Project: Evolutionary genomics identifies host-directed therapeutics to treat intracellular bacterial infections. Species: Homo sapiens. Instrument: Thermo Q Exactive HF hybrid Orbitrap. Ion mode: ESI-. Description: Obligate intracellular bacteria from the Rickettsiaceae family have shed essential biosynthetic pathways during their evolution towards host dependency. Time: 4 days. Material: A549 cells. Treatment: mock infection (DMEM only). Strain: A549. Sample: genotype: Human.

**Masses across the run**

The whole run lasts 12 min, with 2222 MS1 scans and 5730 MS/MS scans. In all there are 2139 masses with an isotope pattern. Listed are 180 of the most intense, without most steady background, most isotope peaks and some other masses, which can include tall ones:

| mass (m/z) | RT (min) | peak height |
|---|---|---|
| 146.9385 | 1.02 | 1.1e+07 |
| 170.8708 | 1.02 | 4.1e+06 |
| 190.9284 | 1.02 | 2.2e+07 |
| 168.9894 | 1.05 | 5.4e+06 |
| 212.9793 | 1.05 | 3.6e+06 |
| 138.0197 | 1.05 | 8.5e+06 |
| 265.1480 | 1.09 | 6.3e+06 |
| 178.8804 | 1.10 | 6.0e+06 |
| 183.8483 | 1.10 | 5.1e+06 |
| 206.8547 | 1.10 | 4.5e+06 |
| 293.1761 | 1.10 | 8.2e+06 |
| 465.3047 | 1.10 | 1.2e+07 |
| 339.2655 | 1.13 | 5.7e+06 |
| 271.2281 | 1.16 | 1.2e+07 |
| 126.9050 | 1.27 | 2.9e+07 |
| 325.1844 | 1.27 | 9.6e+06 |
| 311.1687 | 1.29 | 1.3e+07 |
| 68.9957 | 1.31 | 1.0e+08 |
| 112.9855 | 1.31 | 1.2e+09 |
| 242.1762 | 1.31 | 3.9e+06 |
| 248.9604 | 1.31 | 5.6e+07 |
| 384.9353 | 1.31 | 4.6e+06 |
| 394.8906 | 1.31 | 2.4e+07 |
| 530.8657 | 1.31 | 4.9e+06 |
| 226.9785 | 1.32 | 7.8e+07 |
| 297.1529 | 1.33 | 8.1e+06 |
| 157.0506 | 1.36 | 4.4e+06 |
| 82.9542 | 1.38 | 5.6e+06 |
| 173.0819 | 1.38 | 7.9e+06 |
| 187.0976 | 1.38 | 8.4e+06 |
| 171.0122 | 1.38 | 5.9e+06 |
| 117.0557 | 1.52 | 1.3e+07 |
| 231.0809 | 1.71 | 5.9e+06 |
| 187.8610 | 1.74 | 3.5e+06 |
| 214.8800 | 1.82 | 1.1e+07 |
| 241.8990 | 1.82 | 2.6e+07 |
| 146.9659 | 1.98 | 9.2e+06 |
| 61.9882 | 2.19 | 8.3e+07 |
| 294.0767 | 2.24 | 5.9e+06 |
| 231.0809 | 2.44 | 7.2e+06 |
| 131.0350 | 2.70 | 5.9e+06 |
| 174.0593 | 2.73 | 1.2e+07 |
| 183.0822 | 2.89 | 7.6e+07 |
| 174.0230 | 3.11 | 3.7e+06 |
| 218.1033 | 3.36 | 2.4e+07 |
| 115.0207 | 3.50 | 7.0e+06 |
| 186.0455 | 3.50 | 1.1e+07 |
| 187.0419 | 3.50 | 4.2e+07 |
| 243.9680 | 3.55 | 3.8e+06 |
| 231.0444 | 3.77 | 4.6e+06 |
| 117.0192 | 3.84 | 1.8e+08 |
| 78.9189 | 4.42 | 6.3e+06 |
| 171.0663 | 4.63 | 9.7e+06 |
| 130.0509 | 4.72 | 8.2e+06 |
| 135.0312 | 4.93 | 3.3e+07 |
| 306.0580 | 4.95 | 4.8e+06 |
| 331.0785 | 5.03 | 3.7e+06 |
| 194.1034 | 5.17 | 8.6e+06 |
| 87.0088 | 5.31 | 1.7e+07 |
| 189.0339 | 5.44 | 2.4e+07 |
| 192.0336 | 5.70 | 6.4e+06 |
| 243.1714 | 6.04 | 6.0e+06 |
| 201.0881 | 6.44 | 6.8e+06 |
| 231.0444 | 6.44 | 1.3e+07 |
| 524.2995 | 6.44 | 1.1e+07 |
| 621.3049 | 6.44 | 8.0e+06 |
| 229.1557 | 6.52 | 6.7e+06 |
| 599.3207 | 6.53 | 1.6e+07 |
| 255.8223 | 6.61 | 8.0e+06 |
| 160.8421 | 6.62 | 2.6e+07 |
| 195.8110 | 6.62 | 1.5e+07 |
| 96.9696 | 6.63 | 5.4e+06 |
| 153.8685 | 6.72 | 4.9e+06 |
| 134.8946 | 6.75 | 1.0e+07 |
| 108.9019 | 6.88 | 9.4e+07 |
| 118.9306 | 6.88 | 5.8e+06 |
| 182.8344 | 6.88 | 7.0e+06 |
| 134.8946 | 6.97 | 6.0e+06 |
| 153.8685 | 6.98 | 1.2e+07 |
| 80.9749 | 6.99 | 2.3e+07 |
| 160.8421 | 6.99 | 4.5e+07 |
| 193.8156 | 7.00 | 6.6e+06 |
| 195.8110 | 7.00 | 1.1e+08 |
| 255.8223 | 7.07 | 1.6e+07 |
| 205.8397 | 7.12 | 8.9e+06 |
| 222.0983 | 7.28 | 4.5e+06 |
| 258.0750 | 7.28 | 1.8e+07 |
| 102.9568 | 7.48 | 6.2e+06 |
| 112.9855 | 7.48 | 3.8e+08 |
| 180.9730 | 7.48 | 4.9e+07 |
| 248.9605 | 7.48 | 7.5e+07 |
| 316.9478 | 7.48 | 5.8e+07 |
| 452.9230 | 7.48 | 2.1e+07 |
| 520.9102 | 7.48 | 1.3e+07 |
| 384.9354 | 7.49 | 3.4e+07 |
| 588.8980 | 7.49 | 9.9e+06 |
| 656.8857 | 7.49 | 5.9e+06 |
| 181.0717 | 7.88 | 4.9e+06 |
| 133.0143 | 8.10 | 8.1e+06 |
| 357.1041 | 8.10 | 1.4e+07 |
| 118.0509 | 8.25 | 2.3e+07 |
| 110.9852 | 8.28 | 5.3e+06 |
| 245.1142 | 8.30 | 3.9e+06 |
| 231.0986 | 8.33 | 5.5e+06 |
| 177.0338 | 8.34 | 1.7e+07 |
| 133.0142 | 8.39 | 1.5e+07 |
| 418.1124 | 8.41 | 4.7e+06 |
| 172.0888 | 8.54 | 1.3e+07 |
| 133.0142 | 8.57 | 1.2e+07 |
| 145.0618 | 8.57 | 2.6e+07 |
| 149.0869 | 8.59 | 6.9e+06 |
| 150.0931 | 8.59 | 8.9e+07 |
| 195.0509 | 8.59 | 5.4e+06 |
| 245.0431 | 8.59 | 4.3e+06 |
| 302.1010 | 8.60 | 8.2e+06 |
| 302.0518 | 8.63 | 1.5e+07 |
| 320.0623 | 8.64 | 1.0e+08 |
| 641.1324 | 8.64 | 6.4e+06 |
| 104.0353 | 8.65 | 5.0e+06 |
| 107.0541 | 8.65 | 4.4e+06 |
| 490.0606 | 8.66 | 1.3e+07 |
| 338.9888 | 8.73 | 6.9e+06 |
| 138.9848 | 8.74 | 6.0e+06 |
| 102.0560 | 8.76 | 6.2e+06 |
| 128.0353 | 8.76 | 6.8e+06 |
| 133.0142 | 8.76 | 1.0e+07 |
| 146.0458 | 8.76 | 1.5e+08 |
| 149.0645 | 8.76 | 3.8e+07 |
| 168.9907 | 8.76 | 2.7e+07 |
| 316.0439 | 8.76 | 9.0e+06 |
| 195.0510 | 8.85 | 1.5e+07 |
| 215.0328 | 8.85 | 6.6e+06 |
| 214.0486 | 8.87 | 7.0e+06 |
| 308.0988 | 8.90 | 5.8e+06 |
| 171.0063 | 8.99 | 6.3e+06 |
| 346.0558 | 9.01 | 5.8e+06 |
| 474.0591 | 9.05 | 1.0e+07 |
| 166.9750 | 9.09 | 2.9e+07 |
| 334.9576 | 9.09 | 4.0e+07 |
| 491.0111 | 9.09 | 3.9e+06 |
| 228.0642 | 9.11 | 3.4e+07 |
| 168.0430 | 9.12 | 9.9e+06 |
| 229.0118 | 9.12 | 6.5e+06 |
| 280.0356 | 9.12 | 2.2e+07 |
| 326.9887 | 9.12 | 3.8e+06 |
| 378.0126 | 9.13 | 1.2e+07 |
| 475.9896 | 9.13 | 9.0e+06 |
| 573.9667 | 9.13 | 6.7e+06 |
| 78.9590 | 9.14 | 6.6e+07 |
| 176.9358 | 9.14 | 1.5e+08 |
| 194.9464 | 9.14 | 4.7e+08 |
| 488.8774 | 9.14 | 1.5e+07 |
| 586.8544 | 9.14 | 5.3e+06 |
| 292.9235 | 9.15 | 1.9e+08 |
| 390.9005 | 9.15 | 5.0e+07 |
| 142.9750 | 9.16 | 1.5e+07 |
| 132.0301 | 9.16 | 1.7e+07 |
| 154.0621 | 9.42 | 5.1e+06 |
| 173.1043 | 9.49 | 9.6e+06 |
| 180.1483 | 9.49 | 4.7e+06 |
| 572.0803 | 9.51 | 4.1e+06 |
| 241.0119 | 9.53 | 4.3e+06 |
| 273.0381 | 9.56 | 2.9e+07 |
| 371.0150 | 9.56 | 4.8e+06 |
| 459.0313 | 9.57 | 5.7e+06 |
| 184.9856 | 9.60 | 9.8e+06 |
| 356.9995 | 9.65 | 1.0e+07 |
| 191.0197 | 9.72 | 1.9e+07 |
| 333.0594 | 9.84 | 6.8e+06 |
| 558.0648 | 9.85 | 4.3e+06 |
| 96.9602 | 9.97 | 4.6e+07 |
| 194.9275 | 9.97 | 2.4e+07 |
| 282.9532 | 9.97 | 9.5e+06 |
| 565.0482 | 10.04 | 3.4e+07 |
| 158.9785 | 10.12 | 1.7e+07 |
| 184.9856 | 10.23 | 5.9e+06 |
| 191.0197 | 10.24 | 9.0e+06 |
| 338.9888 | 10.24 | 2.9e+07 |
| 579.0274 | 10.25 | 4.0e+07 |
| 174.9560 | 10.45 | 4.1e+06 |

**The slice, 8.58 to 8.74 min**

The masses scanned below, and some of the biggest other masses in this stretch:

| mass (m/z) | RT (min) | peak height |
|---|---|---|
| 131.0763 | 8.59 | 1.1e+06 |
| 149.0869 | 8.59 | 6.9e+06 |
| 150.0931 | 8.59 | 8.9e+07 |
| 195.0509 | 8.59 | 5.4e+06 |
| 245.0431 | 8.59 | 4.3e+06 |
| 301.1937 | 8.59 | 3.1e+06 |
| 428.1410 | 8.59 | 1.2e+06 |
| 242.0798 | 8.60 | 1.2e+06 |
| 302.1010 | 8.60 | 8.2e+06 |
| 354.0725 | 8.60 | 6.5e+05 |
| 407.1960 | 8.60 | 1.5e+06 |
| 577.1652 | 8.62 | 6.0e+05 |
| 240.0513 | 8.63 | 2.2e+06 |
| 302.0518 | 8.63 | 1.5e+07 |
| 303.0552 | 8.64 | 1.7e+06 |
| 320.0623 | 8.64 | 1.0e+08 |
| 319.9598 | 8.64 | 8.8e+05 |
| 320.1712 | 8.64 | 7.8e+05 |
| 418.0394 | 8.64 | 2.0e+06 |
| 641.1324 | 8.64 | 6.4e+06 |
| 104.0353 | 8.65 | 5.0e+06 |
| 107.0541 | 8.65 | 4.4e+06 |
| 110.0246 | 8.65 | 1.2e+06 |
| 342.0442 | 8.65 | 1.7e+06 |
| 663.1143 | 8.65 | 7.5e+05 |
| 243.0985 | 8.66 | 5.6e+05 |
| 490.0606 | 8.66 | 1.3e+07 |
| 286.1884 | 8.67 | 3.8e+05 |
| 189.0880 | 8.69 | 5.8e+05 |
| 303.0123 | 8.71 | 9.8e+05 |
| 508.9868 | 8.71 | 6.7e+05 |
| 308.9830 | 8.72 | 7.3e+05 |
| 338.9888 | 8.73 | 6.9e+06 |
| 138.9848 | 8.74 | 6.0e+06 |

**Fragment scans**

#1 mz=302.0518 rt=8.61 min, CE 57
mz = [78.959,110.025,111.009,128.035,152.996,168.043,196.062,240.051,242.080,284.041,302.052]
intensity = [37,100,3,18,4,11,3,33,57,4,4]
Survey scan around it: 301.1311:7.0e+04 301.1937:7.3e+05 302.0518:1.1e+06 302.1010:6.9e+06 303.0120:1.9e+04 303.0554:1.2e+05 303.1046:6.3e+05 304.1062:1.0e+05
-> C11H12NO9-; most likely C11H13NO9 as [M-H]-. No structure assigned. Estimated probability 0.92. Likely class: Carboxylic acids and derivatives.
Ranked candidates for C11H13NO9 [M-H]-:
O=C(O)CCC(C(=O)O)N1C(=O)CC(O)(CC(=O)O)C1=O 0.12
O=C(O)C=C(CC(=O)NC(CCC(=O)O)C(=O)O)C(=O)O (in silico) 0.11
something else 0.77
Assigned peaks:
m/z 302.052 C11H12NO9- precursor
m/z 240.051 C10H10NO6- (loss of CH2O3)
m/z 168.043 C8H8O4-•
m/z 128.035 C5H6NO3-
m/z 110.025 C5H4NO2-

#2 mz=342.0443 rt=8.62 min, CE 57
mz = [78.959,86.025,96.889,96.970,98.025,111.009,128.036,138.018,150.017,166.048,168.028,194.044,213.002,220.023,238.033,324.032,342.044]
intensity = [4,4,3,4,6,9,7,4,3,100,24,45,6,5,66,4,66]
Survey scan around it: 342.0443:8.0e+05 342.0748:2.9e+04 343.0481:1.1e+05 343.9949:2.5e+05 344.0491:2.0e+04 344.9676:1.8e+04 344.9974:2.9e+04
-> C11H13NNaO10-; most likely C11H15NO10 as [M+Na-2H]-. No structure assigned. Estimated probability 0.93. Likely class: Carboxylic acids and derivatives. Another ion of the same compound would help confirm this.
Assigned peaks:
m/z 342.044 C11H13NNaO10- precursor
m/z 238.033 C8H9NNaO6-
m/z 220.023 C8H7NNaO5-
m/z 213.002 C6H6NaO7-
m/z 194.044 C7H9NNaO4-
m/z 168.028 C5H7NNaO4-
m/z 166.048 C6H9NNaO3-
m/z 138.018 C4H5NNaO3-
m/z 128.036 C5H6NO3-
m/z 111.009 C5H3O3-
m/z 98.025 C4H4NO2-
m/z 86.025 C3H4NO2-

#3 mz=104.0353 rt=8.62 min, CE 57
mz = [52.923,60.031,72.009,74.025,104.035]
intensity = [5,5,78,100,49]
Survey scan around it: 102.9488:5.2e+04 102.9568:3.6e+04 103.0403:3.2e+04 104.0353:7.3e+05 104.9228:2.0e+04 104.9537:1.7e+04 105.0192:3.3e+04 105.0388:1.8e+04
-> C3H6NO3-; most likely C3H7NO3 as [M-H]-. No structure assigned. Estimated probability 0.95.
Ranked candidates for C3H7NO3 [M-H]-:
SERINE, NC(CO)C(=O)O 0.44
2,3-dihydroxypropanamide, NC(=O)C(O)CO 0.12
N,2-dihydroxy-N-methylacetamide, CN(O)C(=O)CO (in silico) 0.03
something else 0.41
Assigned peaks:
m/z 104.035 C3H6NO3- precursor
m/z 74.025 C2H4NO2- (loss of CH2O)
m/z 72.009 C2H2NO2- (loss of CH4O)

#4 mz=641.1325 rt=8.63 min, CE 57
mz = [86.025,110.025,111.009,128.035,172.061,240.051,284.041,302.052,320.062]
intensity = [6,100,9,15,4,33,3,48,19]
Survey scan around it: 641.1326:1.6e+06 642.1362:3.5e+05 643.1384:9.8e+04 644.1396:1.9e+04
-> Tentative composition C22H29N2O20-. Estimated probability 0.76. Likely class: Carboxylic acids and derivatives.
Assigned peaks:
m/z 320.062 C11H14NO10-
m/z 302.052 C11H12NO9-
m/z 240.051 C10H10NO6-
m/z 172.061 C7H10NO4-
m/z 128.035 C5H6NO3-
m/z 111.009 C5H3O3-
m/z 110.025 C5H4NO2-
m/z 86.025 C3H4NO2-

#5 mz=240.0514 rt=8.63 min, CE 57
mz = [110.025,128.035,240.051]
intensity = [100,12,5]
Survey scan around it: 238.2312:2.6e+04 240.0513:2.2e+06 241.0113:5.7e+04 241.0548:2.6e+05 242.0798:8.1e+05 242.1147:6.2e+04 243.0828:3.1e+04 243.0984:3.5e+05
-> Comes out with scan 4, whose fragments include this mass, so it may be a piece broken off in the ion source. Going by this scan only: The ion is best explained as C10H10NO6-.
Assigned peaks:
m/z 240.051 C10H10NO6- precursor
m/z 128.035 C5H6NO3-
m/z 110.025 C5H4NO2-

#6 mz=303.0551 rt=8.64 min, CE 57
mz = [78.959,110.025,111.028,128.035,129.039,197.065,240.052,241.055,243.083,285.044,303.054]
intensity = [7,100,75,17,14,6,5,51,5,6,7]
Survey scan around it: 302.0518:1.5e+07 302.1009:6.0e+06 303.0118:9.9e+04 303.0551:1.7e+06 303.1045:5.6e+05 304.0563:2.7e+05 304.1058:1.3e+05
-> Ion formula C11H12NO9-; adduct and structure open. The selected precursor is its M+1 isotope peak.

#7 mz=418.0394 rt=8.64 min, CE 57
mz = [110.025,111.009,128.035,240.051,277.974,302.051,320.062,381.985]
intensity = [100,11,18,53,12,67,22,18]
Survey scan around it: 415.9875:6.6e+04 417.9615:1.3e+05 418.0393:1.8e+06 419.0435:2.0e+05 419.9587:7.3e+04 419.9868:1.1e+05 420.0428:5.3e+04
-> Neutral losses: H3PO4 to 320.062.

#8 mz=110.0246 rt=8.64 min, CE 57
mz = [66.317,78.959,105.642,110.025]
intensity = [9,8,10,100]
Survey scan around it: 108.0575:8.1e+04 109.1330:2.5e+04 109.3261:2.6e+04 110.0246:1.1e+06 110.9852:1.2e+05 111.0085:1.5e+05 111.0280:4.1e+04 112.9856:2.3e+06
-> Comes out with scan 4, which has this ion among its fragments, so it may be a piece formed before the scan. From this scan alone: Ion formula C5H4NO2-; adduct and structure open. Possibly formed in the source.

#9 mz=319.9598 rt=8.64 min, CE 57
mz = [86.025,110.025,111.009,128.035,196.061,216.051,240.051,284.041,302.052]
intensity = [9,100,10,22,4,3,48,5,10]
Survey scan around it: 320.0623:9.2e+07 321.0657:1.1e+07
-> Unassigned. The spectrum may be mixed.

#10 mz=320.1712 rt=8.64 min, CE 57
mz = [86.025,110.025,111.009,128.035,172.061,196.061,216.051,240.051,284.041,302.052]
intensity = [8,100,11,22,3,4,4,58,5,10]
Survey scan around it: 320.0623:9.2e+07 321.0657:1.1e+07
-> No annotation. The spectrum may be mixed.

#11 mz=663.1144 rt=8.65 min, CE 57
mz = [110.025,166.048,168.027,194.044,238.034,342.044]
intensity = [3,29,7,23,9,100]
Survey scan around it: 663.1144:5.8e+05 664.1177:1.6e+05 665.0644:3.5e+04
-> Elutes with scan 2, and the two masses fit one molecule, C11H15NO10, as [M+Na-2H]- there and [2M+Na-2H]- here. The ion is then C22H28N2NaO20-.
Assigned peaks:
m/z 342.044 C11H13NNaO10-
m/z 238.034 C8H9NNaO6-
m/z 194.044 C7H9NNaO4-
m/z 168.027 C5H7NNaO4-
m/z 166.048 C6H9NNaO3-

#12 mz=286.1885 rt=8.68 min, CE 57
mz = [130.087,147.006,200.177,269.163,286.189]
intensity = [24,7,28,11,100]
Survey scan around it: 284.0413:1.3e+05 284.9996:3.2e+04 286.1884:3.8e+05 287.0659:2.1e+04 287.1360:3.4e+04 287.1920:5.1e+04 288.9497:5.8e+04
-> C12H24N5O3-; most likely C12H25N5O3 as [M-H]-. No structure assigned. Estimated probability 0.98. Likely class: Carboxylic acids and derivatives.
Ranked candidates for C12H25N5O3 [M-H]-:
Arginylleucine, CC(C)CC(NC(=O)C(N)CCCNC(=N)N)C(=O)O 0.28
CCC(C)C(NC(=O)C(N)CCCN=C(N)N)C(=O)O 0.14
something else 0.58
Assigned peaks:
m/z 286.189 C12H24N5O3- precursor
m/z 269.163 C12H21N4O3- (loss of NH3)
m/z 200.177 C10H22N3O- (loss of C2H2N2O2)
m/z 130.087 C6H12NO2-

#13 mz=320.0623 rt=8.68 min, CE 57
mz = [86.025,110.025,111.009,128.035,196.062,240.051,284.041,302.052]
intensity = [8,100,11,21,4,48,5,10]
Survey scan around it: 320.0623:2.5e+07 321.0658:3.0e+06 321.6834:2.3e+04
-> Appears at about the same time as scan 2, and together they fit one molecule, C11H15NO10, as [M+Na-2H]- there and [M-H]- here. That would make the ion C11H14NO10-.
Assigned peaks:
m/z 302.052 C11H12NO9- (loss of H2O)
m/z 284.041 C11H10NO8- (loss of 2 H2O)
m/z 240.051 C10H10NO6- (loss of CH4O4)
m/z 128.035 C5H6NO3-
m/z 111.009 C5H3O3-
m/z 110.025 C5H4NO2-
m/z 86.025 C3H4NO2-

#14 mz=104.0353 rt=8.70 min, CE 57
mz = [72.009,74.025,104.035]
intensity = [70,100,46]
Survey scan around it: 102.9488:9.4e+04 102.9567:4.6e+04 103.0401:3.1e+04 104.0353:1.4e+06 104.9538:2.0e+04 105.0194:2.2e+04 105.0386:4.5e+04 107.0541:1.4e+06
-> Likely SERINE, NC(CO)C(=O)O (C3H7NO3, [M-H]-). Estimated probability 0.89. Likely class: Carboxylic acids and derivatives.
Ranked candidates for C3H7NO3 [M-H]-:
SERINE, NC(CO)C(=O)O 0.89
something else 0.11
Assigned peaks:
m/z 104.035 C3H6NO3- precursor
m/z 74.025 C2H4NO2- glycinate
m/z 72.009 C2H2NO2- (loss of CH4O)

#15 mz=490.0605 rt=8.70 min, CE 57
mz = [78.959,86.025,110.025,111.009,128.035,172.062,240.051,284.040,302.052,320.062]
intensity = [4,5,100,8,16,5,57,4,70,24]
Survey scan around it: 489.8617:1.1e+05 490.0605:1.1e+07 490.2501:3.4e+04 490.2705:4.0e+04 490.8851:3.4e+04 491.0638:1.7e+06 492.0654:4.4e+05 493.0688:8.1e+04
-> Not annotated.

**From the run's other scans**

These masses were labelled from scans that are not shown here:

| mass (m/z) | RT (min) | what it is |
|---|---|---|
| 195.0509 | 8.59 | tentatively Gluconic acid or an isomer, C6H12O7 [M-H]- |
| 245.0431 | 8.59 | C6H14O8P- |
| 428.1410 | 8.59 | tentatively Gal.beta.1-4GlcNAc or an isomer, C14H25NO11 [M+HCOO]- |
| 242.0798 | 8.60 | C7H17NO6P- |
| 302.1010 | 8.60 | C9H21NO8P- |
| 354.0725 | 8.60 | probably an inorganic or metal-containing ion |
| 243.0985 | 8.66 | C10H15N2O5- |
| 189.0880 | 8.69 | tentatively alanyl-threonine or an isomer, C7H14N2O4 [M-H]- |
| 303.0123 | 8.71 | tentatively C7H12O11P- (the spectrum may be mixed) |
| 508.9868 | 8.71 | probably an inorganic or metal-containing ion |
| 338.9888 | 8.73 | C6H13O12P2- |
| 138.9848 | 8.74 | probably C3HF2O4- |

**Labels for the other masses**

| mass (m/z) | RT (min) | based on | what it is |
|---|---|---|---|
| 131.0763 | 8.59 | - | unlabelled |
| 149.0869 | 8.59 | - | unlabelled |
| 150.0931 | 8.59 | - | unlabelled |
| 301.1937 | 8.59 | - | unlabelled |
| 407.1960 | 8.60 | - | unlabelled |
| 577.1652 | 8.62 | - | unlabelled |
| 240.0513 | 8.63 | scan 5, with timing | C10H10NO6-, probably an in-source fragment of the molecule that gives 641.1324 (tentatively C22H29N2O20-) |
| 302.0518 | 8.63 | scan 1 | probably C11H13NO9 [M-H]- |
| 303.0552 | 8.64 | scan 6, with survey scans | probably an isotope peak of 302.0518 |
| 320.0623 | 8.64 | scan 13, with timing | probably [M-H]- of the molecule that gives 342.0442 (C11H15NO10) |
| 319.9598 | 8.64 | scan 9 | unlabelled |
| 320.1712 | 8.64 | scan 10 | unlabelled |
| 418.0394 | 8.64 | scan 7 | unlabelled |
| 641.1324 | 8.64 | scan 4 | tentatively C22H29N2O20- |
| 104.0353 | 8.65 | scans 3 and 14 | likely SERINE, C3H7NO3 [M-H]- |
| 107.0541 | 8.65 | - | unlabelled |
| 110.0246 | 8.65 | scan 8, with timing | C5H4NO2-, probably an in-source fragment of the molecule that gives 641.1324 (tentatively C22H29N2O20-) |
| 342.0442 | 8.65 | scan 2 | probably C11H15NO10 [M+Na-2H]- |
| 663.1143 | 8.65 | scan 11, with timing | probably [2M+Na-2H]- of the molecule that gives 342.0442 (C11H15NO10) |
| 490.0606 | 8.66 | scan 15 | unlabelled |
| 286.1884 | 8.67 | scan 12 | probably C12H25N5O3 [M-H]- |
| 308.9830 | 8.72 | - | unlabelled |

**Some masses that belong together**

- At 8.65 min, 3 masses probably come from one molecule, C11H15NO10: 342.0442 [M+Na-2H]-, 320.0623 [M-H]- and 663.1143 [2M+Na-2H]-.